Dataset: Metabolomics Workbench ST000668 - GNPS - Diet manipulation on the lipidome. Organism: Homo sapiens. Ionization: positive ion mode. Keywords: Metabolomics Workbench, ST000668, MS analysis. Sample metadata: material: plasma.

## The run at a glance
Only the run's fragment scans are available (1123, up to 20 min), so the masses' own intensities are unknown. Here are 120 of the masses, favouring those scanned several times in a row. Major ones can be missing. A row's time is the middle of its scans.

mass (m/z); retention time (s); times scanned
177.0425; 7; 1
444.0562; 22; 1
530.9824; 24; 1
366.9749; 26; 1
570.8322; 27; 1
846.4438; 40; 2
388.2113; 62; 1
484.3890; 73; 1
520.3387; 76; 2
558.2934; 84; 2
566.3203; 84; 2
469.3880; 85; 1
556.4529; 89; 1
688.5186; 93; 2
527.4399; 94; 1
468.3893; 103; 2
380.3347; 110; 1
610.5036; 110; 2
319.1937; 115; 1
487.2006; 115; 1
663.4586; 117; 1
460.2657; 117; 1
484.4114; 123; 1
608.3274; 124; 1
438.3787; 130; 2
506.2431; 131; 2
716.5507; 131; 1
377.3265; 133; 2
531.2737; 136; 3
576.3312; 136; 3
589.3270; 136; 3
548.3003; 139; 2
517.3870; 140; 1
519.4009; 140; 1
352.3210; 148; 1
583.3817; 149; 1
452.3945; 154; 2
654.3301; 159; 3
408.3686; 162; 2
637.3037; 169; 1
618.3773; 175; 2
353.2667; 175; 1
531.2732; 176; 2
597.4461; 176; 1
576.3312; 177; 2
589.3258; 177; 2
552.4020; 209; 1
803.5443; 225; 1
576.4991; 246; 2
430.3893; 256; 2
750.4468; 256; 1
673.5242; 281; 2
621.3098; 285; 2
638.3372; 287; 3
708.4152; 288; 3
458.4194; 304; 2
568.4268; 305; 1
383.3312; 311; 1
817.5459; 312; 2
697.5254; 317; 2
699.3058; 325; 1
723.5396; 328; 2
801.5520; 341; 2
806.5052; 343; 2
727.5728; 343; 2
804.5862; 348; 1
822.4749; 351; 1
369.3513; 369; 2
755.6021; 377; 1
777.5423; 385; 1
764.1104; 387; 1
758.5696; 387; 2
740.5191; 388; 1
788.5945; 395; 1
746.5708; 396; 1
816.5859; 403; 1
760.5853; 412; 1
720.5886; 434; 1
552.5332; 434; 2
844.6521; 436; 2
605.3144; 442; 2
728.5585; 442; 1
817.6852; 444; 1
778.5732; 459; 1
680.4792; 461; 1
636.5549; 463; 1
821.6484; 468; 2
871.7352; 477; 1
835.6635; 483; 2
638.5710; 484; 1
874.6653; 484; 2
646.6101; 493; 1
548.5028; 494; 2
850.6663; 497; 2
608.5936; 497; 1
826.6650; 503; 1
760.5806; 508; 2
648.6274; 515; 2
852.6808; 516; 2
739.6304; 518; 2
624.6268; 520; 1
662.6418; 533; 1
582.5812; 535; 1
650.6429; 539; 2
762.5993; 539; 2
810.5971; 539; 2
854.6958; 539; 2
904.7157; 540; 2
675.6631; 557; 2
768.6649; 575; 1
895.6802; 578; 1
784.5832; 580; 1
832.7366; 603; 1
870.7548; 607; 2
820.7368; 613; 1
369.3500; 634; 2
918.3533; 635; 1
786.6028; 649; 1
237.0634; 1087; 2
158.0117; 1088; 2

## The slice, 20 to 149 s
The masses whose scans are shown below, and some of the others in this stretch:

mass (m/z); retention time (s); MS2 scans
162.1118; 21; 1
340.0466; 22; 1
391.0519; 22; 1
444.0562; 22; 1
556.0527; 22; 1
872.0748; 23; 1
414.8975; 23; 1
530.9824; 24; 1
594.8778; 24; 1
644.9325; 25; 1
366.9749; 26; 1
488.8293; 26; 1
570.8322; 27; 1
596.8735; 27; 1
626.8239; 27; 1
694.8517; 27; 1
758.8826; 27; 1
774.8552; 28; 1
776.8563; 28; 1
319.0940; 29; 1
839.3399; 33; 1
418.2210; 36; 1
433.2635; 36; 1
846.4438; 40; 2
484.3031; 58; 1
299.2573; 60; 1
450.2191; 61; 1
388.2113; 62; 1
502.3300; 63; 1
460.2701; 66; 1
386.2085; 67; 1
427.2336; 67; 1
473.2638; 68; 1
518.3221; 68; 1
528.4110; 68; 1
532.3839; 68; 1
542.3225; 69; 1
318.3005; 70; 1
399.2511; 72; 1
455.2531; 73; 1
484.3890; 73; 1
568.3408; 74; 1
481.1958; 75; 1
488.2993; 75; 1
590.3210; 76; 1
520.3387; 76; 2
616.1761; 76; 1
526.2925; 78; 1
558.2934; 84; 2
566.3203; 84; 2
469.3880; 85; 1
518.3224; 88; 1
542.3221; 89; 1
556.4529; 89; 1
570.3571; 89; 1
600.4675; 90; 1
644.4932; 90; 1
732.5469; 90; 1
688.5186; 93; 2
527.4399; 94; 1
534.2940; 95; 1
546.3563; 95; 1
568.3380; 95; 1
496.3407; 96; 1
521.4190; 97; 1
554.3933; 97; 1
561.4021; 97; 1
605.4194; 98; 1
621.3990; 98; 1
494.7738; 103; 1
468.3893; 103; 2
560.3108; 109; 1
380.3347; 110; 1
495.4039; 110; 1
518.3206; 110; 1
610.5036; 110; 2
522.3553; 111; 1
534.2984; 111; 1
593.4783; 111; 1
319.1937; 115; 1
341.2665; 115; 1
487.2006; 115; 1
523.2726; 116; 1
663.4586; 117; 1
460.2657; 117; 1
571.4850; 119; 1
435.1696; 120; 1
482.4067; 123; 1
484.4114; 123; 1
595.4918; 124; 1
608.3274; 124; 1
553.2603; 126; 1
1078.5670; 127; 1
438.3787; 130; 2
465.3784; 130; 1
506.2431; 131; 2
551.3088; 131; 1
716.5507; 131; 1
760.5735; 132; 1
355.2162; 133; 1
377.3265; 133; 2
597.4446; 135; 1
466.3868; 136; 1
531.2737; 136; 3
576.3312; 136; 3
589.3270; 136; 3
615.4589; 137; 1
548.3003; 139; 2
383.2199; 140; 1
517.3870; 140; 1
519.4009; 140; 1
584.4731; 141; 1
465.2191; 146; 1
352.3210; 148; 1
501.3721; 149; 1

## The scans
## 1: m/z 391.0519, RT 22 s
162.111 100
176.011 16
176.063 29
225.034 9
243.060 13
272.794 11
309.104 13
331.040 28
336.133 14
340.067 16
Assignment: Candidate ion formulas, none certain: C13H16N2O10P+ 0.10. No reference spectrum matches.

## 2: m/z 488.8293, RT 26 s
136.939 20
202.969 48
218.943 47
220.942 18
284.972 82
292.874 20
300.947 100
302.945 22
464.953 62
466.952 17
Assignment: Reads as inorganic or metal-containing ion. (p = 0.80)

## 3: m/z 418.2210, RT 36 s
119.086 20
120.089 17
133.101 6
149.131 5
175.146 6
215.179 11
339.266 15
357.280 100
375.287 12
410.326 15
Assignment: By mass alone: 133.101 C10H13+, 119.086 C9H11+. No confident formula. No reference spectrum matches.

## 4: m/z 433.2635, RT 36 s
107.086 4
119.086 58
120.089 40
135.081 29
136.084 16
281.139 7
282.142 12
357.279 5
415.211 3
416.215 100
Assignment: By mass alone: 135.081 C9H11O+, 119.086 C9H11+. No confident formula. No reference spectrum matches.

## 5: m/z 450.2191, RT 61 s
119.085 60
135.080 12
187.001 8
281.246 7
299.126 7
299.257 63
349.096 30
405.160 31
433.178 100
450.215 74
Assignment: Mass differences fit C2H7N to 405.160. By mass alone: 119.085 C9H11+. No confident formula. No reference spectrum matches.

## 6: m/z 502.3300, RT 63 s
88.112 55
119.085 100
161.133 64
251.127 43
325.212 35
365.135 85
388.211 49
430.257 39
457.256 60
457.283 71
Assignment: By mass alone: 161.133 C12H17+, 119.085 C9H11+, 88.112 C5H14N+. No confident formula. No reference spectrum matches.

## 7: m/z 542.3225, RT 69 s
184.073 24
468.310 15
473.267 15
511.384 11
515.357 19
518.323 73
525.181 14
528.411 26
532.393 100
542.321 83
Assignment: Tentative composition C26H50NNaO7P+. This ion alone may not settle the call.

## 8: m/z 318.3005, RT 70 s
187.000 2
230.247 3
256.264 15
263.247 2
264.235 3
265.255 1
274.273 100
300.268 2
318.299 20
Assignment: Composition C18H40NO3+; not identified further. (p = 1.00).
Annotated peaks:
- 318.299 precursor
- 274.273 C16H36NO2+ loss of C2H4O
- 256.264 C16H34NO+ loss of C2H6O2

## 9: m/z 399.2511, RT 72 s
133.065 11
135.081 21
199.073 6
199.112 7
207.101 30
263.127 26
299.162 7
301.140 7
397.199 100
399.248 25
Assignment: Tentative composition C18H40O7P+. A better scan would help confirm this.

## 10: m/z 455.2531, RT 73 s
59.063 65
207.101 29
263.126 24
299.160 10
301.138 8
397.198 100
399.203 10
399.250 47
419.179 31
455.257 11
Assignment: Tentative composition C26H35N2O5+. This ion alone may not settle the call. (p = 0.68).
Annotated peaks:
- 455.257 precursor
- 399.250 C25H35O4+ loss of CN2O
- 397.198 C24H29O5+ loss of C2H6N2
- 299.160 C14H23N2O5+
- 263.126 C15H19O4+
- 207.101 C12H15O3+

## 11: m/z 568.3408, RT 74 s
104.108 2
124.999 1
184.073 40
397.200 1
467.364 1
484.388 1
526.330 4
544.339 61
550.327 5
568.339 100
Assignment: Lipid: LPC 22:6 (C30H50NO7P, [M+H]+).
Annotated peaks:
- 568.339 precursor
- 550.327 C30H49NO6P+ loss of H2O
- 526.330 C28H49NO6P+ loss of C2H2O
- 184.073 C5H15NO4P+

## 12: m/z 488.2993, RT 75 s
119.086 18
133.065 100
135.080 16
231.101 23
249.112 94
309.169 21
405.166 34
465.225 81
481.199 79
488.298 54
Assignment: Tentative composition C28H42NO6+. (p = 0.52).
Annotated peaks:
- 488.298 precursor
- 309.169 C17H25O5+
- 249.112 C14H17O4+
- 231.101 C14H15O3+
- 135.080 C9H11O+
- 133.065 C9H9O+
- 119.086 C9H11+

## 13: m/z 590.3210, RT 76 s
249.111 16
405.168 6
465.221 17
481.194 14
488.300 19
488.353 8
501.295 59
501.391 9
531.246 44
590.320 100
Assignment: Elutes with scan 11, and together they fit one molecule, C30H50NO7P, as [M+H]+ there and [M+Na]+ here. Tentatively the lipid LPC 22:6 (C30H50NO7P, [M+Na]+). (p = 0.63).
Annotated peaks:
- 590.320 precursor
- 531.246 C27H41NaO7P+ loss of C3H9N
- 405.168 C19H29NNaO5P+•

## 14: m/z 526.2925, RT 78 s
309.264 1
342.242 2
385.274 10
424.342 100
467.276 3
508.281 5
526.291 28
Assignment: Composition C27H45NO7P+; not identified further. A better scan would help confirm this. Much of the strong signal is not assigned to this ion.

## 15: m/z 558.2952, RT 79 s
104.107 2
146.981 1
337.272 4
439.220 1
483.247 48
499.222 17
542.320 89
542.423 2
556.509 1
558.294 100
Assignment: Composition C26H50KNO7P+; not identified further. This ion alone may not settle the call.

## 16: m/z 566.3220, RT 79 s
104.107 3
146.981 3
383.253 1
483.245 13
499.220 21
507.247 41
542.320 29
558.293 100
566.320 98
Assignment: Composition C28H50NNaO7P+; not identified further.

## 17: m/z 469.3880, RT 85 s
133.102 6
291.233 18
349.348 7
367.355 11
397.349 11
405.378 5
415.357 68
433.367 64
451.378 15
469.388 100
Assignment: C28H53O5+; most likely C28H52O5 as [M+H]+. No structure assigned. (p = 0.86).
Annotated peaks:
- 469.388 precursor
- 451.378 C28H51O4+ loss of H2O
- 433.367 C28H49O3+ loss of 2 H2O
- 415.357 C28H47O2+ loss of 3 H2O
- 397.349 C28H45O+
- 367.355 C24H47O2+
- 349.348 C24H45O+
- 133.102 C10H13+

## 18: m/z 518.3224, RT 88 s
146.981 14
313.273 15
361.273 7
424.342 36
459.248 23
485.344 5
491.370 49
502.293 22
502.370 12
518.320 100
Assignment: Composition C24H50NNaO7P+; not identified further. A better scan would help confirm this. (p = 0.95).
Annotated peaks:
- 518.320 precursor
- 502.293 C23H46NNaO7P+ loss of CH4
- 459.248 C21H41NaO7P+ loss of C3H9N
- 424.342 C23H47NNaO4+ loss of CH3O3P
- 313.273 C19H37O3+
- 146.981 C2H5NaO4P+

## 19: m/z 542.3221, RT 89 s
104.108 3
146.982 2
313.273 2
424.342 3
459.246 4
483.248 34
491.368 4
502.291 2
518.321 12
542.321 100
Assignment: Tentative composition C28H49NO7P+. (p = 0.56). Class: Glycerophospholipids.
Annotated peaks:
- 542.321 precursor
- 502.291 C25H45NO7P+ loss of C3H4
- 483.248 C25H40O7P+ loss of C3H9N
- 424.342 C25H46NO4+
- 313.273 C19H37O3+
- 104.108 C5H14NO+

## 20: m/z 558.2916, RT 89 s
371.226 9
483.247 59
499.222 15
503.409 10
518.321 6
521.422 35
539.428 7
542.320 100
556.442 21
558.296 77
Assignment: Tentative composition C28H40N5O7+. This spectrum alone may not be enough to confirm it. Much of the strong signal is not assigned to this ion.

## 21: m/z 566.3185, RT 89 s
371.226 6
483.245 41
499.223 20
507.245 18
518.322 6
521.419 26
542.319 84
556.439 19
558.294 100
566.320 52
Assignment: Composition C28H50NNaO7P+; not identified further.

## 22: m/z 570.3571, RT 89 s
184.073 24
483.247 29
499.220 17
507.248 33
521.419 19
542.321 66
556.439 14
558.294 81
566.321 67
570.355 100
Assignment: Composition C30H53NO7P+; not identified further. A better scan would help confirm this. Much of the strong signal is not assigned to this ion.

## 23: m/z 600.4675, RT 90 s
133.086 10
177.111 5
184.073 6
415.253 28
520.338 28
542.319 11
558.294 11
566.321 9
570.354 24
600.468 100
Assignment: Tentatively Polidocanol, CCCCCCCCCCCCOCCOCCOCCOCCOCCOCCOCCOCCOCCO or a related isomer (C30H62O10, [M+NH4]+).

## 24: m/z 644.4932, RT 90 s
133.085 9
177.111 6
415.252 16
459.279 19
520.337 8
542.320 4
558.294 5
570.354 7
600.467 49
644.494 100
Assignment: Composition C32H70NO11+; not identified further. A better scan would help confirm this.

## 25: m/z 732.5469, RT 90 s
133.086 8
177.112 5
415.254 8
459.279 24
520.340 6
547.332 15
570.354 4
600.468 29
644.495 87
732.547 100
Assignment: Tentative composition C36H78NO13+.

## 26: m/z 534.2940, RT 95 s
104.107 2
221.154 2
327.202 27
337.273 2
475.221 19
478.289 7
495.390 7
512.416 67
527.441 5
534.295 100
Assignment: Tentative composition C24H50KNO7P+. A better scan would help confirm this.

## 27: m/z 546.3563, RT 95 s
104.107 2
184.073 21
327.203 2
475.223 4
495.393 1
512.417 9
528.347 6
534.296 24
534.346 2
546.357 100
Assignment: [M+H]+ of LPC 20:3, C28H52NO7P (rule-based lipid annotation).
Annotated peaks:
- 546.357 precursor
- 528.347 C28H51NO6P+ loss of H2O
- 184.073 C5H15NO4P+
- 104.107 C5H14NO+

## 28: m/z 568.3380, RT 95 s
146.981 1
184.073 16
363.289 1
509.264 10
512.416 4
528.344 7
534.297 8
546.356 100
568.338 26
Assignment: Appears at about the same time as scan 27, and the two masses fit one molecule, C28H52NO7P, as [M+H]+ there and [M+Na]+ here. So this ion is probably C28H52NNaO7P+.

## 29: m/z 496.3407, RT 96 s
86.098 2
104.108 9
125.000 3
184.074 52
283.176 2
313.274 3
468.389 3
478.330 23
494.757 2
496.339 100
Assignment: Level 3: LPC 16:0 | C24H50NO7P | [M+H]+.
Annotated peaks:
- 496.339 precursor
- 478.330 C24H49NO6P+ loss of H2O
- 313.274 C19H37O3+
- 184.074 C5H15NO4P+
- 125.000 C2H6O4P+
- 104.108 C5H14NO+

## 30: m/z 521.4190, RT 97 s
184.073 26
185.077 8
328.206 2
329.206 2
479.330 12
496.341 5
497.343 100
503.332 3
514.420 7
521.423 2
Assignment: Tentative composition C32H57O5+. This ion alone may not settle the call. Much of the strong signal is not assigned to this ion.

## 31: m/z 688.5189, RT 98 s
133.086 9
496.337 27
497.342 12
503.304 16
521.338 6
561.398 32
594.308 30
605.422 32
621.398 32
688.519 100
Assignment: Tentative composition C34H74NO12+. A better scan would help confirm this.

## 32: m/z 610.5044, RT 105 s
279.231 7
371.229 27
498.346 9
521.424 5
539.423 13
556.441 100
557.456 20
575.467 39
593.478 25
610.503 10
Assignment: Tentative composition C36H68NO6+.

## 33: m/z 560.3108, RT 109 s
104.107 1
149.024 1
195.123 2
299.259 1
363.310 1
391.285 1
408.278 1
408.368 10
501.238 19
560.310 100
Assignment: [M+K]+ of LPC 18:1, C26H52NO7P. This ion alone may not settle the call. (p = 0.90).
Annotated peaks:
- 560.310 precursor
- 501.238 C23H43KO7P+ loss of C3H9N
- 391.285 C24H39O4+
- 299.259 C18H35O3+
- 104.107 C5H14NO+

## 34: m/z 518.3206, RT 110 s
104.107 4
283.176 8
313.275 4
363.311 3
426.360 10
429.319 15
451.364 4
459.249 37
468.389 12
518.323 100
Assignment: Likely the lipid LPC 16:0 (C24H50NO7P, [M+Na]+).

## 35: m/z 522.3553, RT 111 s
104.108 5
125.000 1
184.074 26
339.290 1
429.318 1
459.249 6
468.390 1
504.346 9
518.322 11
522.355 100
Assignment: Comes out with scan 33, and the two masses fit one molecule, C26H52NO7P, as [M+K]+ there and [M+H]+ here. Lipid: LPC 18:1 (C26H52NO7P, [M+H]+). The chain is known only by its carbons and double bonds.
Annotated peaks:
- 522.355 precursor
- 504.346 C26H51NO6P+ loss of H2O
- 339.290 C21H39O3+
- 184.074 C5H15NO4P+
- 104.108 C5H14NO+

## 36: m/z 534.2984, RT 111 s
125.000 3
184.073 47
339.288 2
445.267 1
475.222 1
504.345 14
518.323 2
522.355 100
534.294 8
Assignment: Elutes with scan 34, and together they fit one molecule, C24H50NO7P, as [M+Na]+ there and [M+K]+ here. The ion is then C24H50KNO7P+.

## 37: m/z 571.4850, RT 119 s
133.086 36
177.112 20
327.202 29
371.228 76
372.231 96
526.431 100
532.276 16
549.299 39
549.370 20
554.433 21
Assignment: Mass differences fit C2H7N to 526.431. No confident formula. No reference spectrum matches.

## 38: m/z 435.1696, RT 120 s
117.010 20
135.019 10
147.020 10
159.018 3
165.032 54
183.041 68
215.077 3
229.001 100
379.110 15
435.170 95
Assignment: C19H33O7P2+; most likely C19H32O7P2 as [M+H]+. No structure assigned. (p = 0.95). Class: Benzene and substituted derivatives.
Annotated peaks:
- 435.170 precursor
- 379.110 C15H25O7P2+ loss of C4H8
- 229.001 C5H11O6P2+
- 147.020 C5H8O3P+
Chance of each structure for C19H32O7P2 [M+H]+:
- CC(C)(C)c1ccc(OP2OCC(CO)(COP(O)O)CO2)c(C(C)(C)C)c1 (in silico) 0.20
- none of these 0.80

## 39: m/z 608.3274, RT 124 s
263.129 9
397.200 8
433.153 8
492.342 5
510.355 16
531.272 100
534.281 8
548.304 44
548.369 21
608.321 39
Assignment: Mass differences fit C2H4O2 to 548.304, H3PO4 to 510.355. No confident formula. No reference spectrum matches.

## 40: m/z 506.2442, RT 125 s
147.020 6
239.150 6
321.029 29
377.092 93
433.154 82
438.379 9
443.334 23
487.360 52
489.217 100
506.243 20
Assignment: C23H42NO7P2+; most likely C23H38O7P2 as [M+NH4]+. No structure assigned. (p = 0.79).
Annotated peaks:
- 506.243 precursor
- 489.217 C23H39O7P2+ loss of NH3
- 433.154 C19H31O7P2+ loss of C4H11N
- 377.092 C15H23O7P2+
- 321.029 C11H15O7P2+
- 147.020 C5H8O3P+
Chance of each structure for C23H38O7P2 [M+NH4]+:
- CC(C)(C)c1cc(C(C)(C)C)c(OP2OCC3(CO2)COP(=O)(O)OC3)c(C(C)(C)C)c1 (in silico) 0.18
- none of these 0.82

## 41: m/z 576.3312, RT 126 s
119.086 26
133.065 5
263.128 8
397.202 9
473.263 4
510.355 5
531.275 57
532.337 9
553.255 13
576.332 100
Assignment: Mass differences fit C2H7N to 531.275. By mass alone: 119.086 C9H11+. No confident formula. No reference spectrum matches.

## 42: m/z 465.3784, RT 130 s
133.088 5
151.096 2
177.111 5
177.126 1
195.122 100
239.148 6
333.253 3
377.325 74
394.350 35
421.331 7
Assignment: Tentative composition C25H53O7+. (p = 0.55).
Annotated peaks:
- 377.325 C21H45O5+ loss of C4H8O2
- 239.148 C10H23O6+
- 195.122 C8H19O5+
Chance of each structure for C25H52O7 [M+H]+:
- CCCCCCCCCCCCCOCCOCCOCCOCCOCCOCCO 0.22
- CCCCCCCCC(CCCC)OCCOCCOCCOCCOCCOCCO 0.07
- CCCCCCCC(CCCCC)OCCOCCOCCOCCOCCOCCO 0.06
- CCCCCCC(CCCCC)COCCOCCOCCOCCOCCOCCO 0.05
- CCCCCCCCCCCCCCOCC(O)COCCOCCOCCOCCO 0.04
- none of these 0.56

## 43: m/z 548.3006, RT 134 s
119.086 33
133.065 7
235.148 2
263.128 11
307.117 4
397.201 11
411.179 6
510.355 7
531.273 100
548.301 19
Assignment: C33H42NO6+; most likely C33H38O6 as [M+NH4]+. No structure assigned. (p = 0.90).
Annotated peaks:
- 548.301 precursor
- 531.273 C33H39O6+ loss of NH3
- 411.179 C24H27O6+
- 397.201 C24H29O5+
- 263.128 C15H19O4+
- 133.065 C9H9O+
- 119.086 C9H11+

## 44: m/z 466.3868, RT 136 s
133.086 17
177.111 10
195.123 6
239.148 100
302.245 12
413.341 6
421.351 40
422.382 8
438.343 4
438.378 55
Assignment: Tentative composition C28H52NO4+. This spectrum alone may not be enough to confirm it. Much of the strong signal is not assigned to this ion.

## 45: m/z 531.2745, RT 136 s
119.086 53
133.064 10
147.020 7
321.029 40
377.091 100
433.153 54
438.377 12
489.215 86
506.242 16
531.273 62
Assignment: Appears at about the same time as scan 43, and together they fit one molecule, C33H38O6, as [M+NH4]+ there and [M+H]+ here. The ion is then C33H39O6+.

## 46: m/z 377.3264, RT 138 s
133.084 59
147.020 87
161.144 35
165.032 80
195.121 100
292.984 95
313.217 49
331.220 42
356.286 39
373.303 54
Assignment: Tentative composition C21H45O5+. A better scan would help confirm this.

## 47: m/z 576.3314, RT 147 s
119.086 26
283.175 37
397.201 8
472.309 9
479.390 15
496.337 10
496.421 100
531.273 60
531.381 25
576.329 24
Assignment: Mass differences fit C2H7N to 531.273. By mass alone: 119.086 C9H11+. No confident formula. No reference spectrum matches.

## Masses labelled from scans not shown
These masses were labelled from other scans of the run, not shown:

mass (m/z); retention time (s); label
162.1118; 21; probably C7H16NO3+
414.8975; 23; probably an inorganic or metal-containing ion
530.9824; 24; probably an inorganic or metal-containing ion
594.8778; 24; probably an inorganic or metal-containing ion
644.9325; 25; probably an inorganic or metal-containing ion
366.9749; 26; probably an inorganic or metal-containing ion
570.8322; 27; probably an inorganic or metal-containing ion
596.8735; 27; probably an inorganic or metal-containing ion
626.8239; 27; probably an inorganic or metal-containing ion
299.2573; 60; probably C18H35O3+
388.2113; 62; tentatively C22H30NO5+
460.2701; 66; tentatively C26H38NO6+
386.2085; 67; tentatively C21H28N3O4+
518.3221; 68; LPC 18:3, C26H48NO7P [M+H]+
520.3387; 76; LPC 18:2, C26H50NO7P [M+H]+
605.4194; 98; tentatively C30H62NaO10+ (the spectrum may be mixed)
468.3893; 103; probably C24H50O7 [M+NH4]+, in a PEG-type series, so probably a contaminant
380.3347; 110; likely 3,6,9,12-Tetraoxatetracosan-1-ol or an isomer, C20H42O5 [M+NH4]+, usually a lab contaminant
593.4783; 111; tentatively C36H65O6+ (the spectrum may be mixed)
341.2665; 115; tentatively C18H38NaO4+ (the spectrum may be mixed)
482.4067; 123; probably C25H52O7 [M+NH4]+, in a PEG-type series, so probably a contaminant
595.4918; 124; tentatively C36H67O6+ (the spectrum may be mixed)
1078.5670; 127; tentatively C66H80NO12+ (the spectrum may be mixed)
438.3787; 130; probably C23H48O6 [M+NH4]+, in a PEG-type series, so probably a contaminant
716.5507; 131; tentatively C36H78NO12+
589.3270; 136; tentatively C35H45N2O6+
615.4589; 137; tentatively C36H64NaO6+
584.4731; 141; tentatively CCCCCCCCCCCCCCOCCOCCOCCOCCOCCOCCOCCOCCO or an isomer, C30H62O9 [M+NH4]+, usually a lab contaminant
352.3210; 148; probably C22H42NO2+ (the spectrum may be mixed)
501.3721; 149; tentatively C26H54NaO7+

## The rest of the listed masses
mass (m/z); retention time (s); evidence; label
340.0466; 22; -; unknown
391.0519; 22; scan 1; unknown
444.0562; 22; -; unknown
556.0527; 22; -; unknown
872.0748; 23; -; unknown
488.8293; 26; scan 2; probably an inorganic or metal-containing ion
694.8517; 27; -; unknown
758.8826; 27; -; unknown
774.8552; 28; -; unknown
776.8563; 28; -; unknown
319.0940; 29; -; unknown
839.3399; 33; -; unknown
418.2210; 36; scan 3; unknown
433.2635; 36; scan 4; unknown
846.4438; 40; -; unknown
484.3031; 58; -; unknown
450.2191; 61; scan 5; unknown
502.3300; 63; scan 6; unknown
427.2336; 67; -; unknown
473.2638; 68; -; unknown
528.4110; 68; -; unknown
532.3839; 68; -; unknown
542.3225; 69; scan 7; tentatively C26H50NNaO7P+
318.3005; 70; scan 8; C18H40NO3+
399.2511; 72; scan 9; tentatively C18H40O7P+
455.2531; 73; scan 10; tentatively C26H35N2O5+
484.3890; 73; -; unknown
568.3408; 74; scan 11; LPC 22:6, C30H50NO7P [M+H]+
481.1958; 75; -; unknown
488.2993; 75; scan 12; tentatively C28H42NO6+
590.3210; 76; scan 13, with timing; probably [M+Na]+ of the molecule that gives 568.3408 (LPC 22:6)
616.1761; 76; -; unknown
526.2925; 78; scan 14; probably C27H45NO7P+ (the spectrum may be mixed)
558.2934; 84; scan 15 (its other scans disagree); probably C26H50KNO7P+
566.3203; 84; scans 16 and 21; probably C28H50NNaO7P+
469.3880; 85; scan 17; probably C28H52O5 [M+H]+
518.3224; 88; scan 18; probably C24H50NNaO7P+
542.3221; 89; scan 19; tentatively C28H49NO7P+
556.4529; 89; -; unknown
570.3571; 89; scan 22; probably C30H53NO7P+ (the spectrum may be mixed)
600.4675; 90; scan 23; tentatively Polidocanol or an isomer, C30H62O10 [M+NH4]+, usually a lab contaminant
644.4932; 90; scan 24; probably C32H70NO11+, in a PEG-type series, so probably a contaminant
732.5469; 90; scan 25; tentatively C36H78NO13+, in a PEG-type series, so probably a contaminant
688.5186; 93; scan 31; tentatively C34H74NO12+, in a PEG-type series, so probably a contaminant
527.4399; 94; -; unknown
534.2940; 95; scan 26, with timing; probably [M+K]+ of the molecule that gives 496.3407 (LPC 16:0)
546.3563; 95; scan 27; LPC 20:3, C28H52NO7P [M+H]+
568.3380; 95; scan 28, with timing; probably [M+Na]+ of the molecule that gives 546.3563 (LPC 20:3)
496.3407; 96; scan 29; LPC 16:0, C24H50NO7P [M+H]+
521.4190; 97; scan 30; tentatively C32H57O5+ (the spectrum may be mixed)
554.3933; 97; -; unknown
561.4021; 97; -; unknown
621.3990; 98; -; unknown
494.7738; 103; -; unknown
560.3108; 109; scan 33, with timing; probably [M+K]+ of the molecule that gives 522.3553 (LPC 18:1)
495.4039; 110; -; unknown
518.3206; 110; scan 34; likely LPC 16:0, C24H50NO7P [M+Na]+
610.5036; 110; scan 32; tentatively C36H68NO6+
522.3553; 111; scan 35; LPC 18:1, C26H52NO7P [M+H]+
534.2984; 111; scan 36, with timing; probably [M+K]+ of the molecule that gives 518.3206 (likely LPC 16:0)
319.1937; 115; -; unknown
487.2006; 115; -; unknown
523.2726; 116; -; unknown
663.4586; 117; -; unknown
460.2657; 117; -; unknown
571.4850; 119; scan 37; unknown
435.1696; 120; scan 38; probably C19H32O7P2 [M+H]+
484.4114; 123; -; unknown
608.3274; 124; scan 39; unknown
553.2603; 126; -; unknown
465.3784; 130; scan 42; tentatively C25H53O7+
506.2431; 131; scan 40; probably C23H38O7P2 [M+NH4]+
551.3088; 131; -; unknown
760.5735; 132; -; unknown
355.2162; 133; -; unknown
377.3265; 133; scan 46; tentatively C21H45O5+
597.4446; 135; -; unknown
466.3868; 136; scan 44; tentatively C28H52NO4+ (the spectrum may be mixed)
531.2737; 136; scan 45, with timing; probably [M+H]+ of the molecule that gives 548.3003 (C33H38O6)
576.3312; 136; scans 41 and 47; unknown
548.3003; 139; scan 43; probably C33H38O6 [M+NH4]+
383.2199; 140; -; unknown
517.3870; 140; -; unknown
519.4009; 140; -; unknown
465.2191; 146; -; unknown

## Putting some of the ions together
- At 74 s, 2 masses probably come from one molecule, LPC 22:6 (C30H50NO7P): 568.3408 [M+H]+ and 590.3210 [M+Na]+.
- At 95 s, 2 masses probably come from one molecule, LPC 20:3 (C28H52NO7P): 546.3563 [M+H]+ and 568.3380 [M+Na]+.
- At 96 s, 2 masses probably come from one molecule, LPC 16:0 (C24H50NO7P): 496.3407 [M+H]+ and 534.2940 [M+K]+.
- At 110 s, 2 masses probably come from one molecule, likely LPC 16:0 (C24H50NO7P): 518.3206 [M+Na]+ and 534.2984 [M+K]+.
- At 111 s, 2 masses probably come from one molecule, LPC 18:1 (C26H52NO7P): 522.3553 [M+H]+ and 560.3108 [M+K]+.
- At 139 s, 2 masses probably come from one molecule, C33H38O6: 548.3003 [M+NH4]+ and 531.2737 [M+H]+.